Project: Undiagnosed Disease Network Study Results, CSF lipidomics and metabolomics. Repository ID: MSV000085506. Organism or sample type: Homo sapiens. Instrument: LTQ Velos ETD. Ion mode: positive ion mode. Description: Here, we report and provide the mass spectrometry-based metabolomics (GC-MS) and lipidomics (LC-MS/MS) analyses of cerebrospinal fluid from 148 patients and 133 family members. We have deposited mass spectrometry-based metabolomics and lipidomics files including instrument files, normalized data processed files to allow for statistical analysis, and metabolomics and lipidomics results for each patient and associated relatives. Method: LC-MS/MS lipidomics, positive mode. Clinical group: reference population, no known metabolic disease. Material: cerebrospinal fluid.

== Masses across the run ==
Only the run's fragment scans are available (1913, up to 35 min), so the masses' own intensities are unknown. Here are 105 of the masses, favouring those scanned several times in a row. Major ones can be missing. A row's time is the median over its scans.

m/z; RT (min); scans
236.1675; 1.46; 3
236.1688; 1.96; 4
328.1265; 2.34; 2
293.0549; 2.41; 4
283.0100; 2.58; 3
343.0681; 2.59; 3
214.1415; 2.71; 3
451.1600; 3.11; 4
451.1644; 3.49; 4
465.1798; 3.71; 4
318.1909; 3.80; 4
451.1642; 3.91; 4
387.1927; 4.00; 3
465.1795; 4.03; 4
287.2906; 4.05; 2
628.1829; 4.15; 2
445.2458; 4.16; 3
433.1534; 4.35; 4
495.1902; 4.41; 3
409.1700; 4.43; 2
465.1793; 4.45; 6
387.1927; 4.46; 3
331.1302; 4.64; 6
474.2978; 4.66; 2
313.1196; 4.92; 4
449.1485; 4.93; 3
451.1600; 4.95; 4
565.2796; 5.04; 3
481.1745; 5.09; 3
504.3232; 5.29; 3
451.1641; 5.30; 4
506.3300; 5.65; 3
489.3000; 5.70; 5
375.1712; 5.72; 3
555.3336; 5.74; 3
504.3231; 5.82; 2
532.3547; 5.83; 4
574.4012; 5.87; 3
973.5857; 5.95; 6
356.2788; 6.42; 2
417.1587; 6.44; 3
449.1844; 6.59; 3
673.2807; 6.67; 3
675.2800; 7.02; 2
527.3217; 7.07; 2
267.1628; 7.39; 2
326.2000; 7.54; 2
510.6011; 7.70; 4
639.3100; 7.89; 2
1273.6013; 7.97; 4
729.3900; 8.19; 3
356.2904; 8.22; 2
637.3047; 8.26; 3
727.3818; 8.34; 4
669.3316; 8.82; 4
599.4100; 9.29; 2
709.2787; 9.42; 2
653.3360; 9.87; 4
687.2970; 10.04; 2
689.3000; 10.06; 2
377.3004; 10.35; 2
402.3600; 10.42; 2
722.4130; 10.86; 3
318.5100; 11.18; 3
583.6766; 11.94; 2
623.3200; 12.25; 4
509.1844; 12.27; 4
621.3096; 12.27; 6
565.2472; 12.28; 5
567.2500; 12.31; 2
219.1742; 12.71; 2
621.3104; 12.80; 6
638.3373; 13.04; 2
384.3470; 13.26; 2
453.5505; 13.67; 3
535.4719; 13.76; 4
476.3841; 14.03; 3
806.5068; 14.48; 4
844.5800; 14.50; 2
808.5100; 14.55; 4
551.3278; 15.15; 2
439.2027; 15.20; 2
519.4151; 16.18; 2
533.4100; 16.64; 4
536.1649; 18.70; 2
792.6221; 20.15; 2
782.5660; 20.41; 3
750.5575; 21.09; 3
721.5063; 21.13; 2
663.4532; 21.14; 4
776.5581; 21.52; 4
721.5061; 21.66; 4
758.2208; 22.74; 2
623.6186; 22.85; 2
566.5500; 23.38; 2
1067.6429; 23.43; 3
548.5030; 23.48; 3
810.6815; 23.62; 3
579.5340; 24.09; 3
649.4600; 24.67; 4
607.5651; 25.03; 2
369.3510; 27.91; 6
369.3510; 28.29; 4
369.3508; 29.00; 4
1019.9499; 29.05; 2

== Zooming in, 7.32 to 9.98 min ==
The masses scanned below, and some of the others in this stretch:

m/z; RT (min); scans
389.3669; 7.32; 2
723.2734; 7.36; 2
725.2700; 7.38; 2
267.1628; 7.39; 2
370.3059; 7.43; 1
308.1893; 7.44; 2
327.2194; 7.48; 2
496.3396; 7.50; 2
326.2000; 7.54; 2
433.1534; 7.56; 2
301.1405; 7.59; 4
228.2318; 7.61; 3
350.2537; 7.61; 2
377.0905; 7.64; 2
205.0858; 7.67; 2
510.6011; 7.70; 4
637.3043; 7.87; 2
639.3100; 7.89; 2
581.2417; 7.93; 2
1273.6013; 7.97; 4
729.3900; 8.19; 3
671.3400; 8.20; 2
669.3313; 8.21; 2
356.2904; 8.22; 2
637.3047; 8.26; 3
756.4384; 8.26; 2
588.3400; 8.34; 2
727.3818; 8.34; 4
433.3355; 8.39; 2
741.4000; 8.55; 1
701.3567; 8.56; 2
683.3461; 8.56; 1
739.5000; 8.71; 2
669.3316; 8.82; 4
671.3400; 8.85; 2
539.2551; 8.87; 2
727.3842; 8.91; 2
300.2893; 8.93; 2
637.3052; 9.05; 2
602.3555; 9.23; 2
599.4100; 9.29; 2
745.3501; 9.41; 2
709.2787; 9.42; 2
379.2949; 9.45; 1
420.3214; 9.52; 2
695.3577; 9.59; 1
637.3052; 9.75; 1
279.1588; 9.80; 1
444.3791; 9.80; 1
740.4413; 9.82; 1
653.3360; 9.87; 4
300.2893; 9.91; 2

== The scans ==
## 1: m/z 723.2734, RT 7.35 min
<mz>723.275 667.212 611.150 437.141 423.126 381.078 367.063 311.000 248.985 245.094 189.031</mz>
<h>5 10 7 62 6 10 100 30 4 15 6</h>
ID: Candidate ion formulas, none certain: C32H48KN2O14+, score 0.09. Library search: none.

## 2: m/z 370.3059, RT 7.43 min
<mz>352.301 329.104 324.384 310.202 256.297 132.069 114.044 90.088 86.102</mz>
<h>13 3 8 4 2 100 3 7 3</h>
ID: C20H40N3O3+; most likely C20H39N3O3 as [M+H]+. No structure assigned. Likely class: Carboxylic acids and derivatives. This scan alone may not settle the call.
Fragment ions:
132.069 C8H8N2+•

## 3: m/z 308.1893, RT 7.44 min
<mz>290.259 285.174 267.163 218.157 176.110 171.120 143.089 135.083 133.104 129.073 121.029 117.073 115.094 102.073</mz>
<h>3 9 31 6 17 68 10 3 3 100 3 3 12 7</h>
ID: Candidate ion formulas, none certain: C14H30NO4S+, score 0.39. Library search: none.

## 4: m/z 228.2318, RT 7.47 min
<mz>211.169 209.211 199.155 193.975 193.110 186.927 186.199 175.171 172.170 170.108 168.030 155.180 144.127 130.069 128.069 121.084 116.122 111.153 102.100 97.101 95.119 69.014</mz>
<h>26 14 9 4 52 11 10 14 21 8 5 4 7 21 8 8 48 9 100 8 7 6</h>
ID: The ion is C14H30NO+. This scan alone may not settle the call.

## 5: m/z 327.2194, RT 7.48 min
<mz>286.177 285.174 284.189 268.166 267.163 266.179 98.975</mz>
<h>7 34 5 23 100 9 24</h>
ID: Neutral losses: C3H6 to 285.174. Candidate ion formulas, none certain: C18H32ClN2O+, score 0.09. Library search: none.

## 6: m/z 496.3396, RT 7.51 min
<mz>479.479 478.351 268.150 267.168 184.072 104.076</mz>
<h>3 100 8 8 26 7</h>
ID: Best ion formula, uncertain: C24H51NO7P+. Some main peaks are unassigned, so the spectrum may be mixed.

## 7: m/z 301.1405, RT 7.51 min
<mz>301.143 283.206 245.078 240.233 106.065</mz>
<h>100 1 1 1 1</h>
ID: Best ion formula, uncertain: C16H22NaO4+.

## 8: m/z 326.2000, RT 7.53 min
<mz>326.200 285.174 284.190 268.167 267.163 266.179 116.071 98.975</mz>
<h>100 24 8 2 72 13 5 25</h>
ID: Neutral losses: C2H2O to 284.190, C2H4O2 to 266.179. By mass alone: 116.071 C5H10NO2+. No confident formula. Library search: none.

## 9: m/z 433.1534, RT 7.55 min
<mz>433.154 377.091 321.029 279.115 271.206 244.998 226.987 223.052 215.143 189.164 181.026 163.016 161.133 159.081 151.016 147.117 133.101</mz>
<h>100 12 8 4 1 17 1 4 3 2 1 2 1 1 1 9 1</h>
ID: Neutral losses: C4H8 to 377.091. By mass alone: 161.133 C12H17+, 147.117 C11H15+. Candidate ion formulas, none certain: C19H31O7P2+, score 0.45; C24H27NaO4P+, score 0.13. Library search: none.

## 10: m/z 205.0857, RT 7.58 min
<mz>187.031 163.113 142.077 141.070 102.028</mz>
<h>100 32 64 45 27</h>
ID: Best ion formula, uncertain: C12H13O3+. This scan alone may not settle the call.

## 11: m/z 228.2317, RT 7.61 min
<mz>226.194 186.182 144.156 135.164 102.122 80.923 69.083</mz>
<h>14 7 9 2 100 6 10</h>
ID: Best ion formula, uncertain: C14H30NO+. Some main peaks are unassigned, so the spectrum may be mixed.

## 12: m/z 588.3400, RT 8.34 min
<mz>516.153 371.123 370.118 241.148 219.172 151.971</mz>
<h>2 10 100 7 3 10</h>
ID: Likely CC(C)(C)c1cc(Cn2c(=O)[nH]c(=O)n(Cc3cc(C(C)(C)C)c(O)c(C(C)(C)C)c3)c2=O)cc(C(C)(C)C)c1O (C33H47N3O5, [M+Na]+). Likely class: Benzene and substituted derivatives. This scan alone may not settle the call.
Candidates for C33H47N3O5 [M+Na]+, with the chance of each:
CC(C)(C)c1cc(Cn2c(=O)[nH]c(=O)n(Cc3cc(C(C)(C)C)c(O)c(C(C)(C)C)c3)c2=O)cc(C(C)(C)C)c1O: 71%
not listed: 29%
Fragment ions:
151.971 C4HNaO5+•

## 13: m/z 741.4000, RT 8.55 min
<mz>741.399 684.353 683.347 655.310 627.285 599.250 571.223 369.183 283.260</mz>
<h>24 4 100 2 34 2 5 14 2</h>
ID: Candidate ion formulas, none certain: C33H61N2O16+, score 0.24. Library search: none.

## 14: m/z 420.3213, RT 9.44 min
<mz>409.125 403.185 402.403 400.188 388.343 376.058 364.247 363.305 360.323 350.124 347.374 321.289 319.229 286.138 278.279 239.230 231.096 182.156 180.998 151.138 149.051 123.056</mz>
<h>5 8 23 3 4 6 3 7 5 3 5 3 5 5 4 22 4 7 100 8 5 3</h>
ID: The ion is C24H42N3O3+. This ion alone may not settle the call.

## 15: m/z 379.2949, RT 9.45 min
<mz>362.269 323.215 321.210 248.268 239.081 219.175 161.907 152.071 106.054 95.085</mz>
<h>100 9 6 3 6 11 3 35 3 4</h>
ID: C22H39N2O3+; most likely C22H35NO3 as [M+NH4]+. No structure assigned.
Candidates for C22H35NO3 [M+NH4]+, with the chance of each:
(4-acetamidophenyl) tetradecanoate, CCCCCCCCCCCCCC(=O)Oc1ccc(NC(C)=O)cc1: 17%
methyl 4-(tetradecanoylamino)benzoate, CCCCCCCCCCCCCC(=O)Nc1ccc(C(=O)OC)cc1: 9%
CCCCCCCCCCCCCC(=O)Nc1ccc2c(c1)OCCO2 (in silico): 5%
2-[4-(tetradecanoylamino)phenyl]acetic acid, CCCCCCCCCCCCCC(=O)Nc1ccc(CC(=O)O)cc1: 5%
not listed: 64%
Fragment ions:
362.269 C22H36NO3+ (NH3 lost)
219.175 C15H23O+
152.071 C8H10NO2+

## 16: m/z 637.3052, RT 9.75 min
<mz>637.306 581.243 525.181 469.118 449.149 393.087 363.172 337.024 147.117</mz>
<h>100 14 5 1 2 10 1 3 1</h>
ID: Neutral losses: C4H8 to 581.243. By mass alone: 147.117 C11H15+. No confident formula. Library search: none.

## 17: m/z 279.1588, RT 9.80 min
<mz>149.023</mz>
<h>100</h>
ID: C16H23O4+; most likely C16H22O4 as [M+H]+. No structure assigned. Likely class: Benzene and substituted derivatives.
Candidates for C16H22O4 [M+H]+, with the chance of each:
Dibutyl phthalate, CCCCOC(=O)c1ccccc1C(=O)OCCCC: 30%
Diisobutyl phthalate, CC(C)COC(=O)c1ccccc1C(=O)OCC(C)C: 6%
Octyl hydrogen phthalate, CCCCCCCCOC(=O)c1ccccc1C(=O)O: 4%
not listed: 60%
Fragment ions:
149.023 C8H5O3+

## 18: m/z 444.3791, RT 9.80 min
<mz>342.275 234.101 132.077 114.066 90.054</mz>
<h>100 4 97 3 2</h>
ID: Best ion formula, uncertain: C24H50N3O4+. This scan alone may not settle the call.
Fragment ions:
342.275 C18H36N3O3+
132.077 C4H10N3O2+

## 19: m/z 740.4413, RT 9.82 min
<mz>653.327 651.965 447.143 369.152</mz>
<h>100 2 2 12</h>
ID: Candidate ion formulas, none certain: C35H66NO15+, score 0.23. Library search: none.

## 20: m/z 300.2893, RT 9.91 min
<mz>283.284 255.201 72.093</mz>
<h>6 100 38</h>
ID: The ion is C18H38NO2+. Some main peaks are unassigned, so the spectrum may be mixed.

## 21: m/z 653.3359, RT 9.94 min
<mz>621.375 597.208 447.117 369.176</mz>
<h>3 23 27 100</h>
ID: Candidate ion formulas, none certain: C30H53O15+, score 0.10. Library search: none.

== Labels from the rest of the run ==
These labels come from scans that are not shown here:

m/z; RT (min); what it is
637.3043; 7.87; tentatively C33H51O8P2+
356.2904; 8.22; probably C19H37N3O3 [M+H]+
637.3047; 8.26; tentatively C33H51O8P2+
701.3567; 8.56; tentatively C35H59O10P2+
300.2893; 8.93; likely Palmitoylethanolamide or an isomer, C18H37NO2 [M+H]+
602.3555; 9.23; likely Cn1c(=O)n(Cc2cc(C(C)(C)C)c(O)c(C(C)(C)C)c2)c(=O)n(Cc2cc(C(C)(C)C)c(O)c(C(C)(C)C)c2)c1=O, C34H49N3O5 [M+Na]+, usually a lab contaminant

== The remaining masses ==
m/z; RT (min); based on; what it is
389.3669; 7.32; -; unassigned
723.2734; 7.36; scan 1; unassigned
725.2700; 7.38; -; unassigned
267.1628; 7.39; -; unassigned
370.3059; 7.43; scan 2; probably C20H39N3O3 [M+H]+
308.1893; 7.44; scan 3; unassigned
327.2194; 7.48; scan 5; unassigned
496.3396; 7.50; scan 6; tentatively C24H51NO7P+ (the spectrum may be mixed)
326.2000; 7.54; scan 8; unassigned
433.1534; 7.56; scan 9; unassigned
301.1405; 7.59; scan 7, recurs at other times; tentatively C16H22NaO4+ (perhaps background, or a peak's tail)
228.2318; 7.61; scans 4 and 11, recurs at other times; probably C14H30NO+ (perhaps background, or a peak's tail)
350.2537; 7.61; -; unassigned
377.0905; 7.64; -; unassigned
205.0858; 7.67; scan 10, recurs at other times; tentatively C12H13O3+ (perhaps background, or a peak's tail)
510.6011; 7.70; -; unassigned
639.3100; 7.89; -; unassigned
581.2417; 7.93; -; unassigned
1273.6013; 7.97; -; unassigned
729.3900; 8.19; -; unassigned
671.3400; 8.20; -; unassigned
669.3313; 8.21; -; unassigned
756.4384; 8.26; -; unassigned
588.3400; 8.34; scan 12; likely CC(C)(C)c1cc(Cn2c(=O)[nH]c(=O)n(Cc3cc(C(C)(C)C)c(O)c(C(C)(C)C)c3)c2=O)cc(C(C)(C)C)c1O, C33H47N3O5 [M+Na]+, usually a lab contaminant
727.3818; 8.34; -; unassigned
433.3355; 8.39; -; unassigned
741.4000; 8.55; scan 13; unassigned
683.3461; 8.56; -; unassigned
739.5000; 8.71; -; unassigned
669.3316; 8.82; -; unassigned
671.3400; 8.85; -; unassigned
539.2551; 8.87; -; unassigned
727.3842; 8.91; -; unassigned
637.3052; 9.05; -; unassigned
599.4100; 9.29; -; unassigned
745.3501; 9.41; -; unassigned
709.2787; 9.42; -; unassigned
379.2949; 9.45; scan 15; probably C22H35NO3 [M+NH4]+
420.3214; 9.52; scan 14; probably C24H42N3O3+
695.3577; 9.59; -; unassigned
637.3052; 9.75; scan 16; unassigned
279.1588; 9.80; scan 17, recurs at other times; probably C16H22O4 [M+H]+ (perhaps background, or a peak's tail)
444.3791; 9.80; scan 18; tentatively C24H50N3O4+
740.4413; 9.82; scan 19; unassigned
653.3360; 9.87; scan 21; unassigned
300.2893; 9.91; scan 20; probably C18H38NO2+ (the spectrum may be mixed)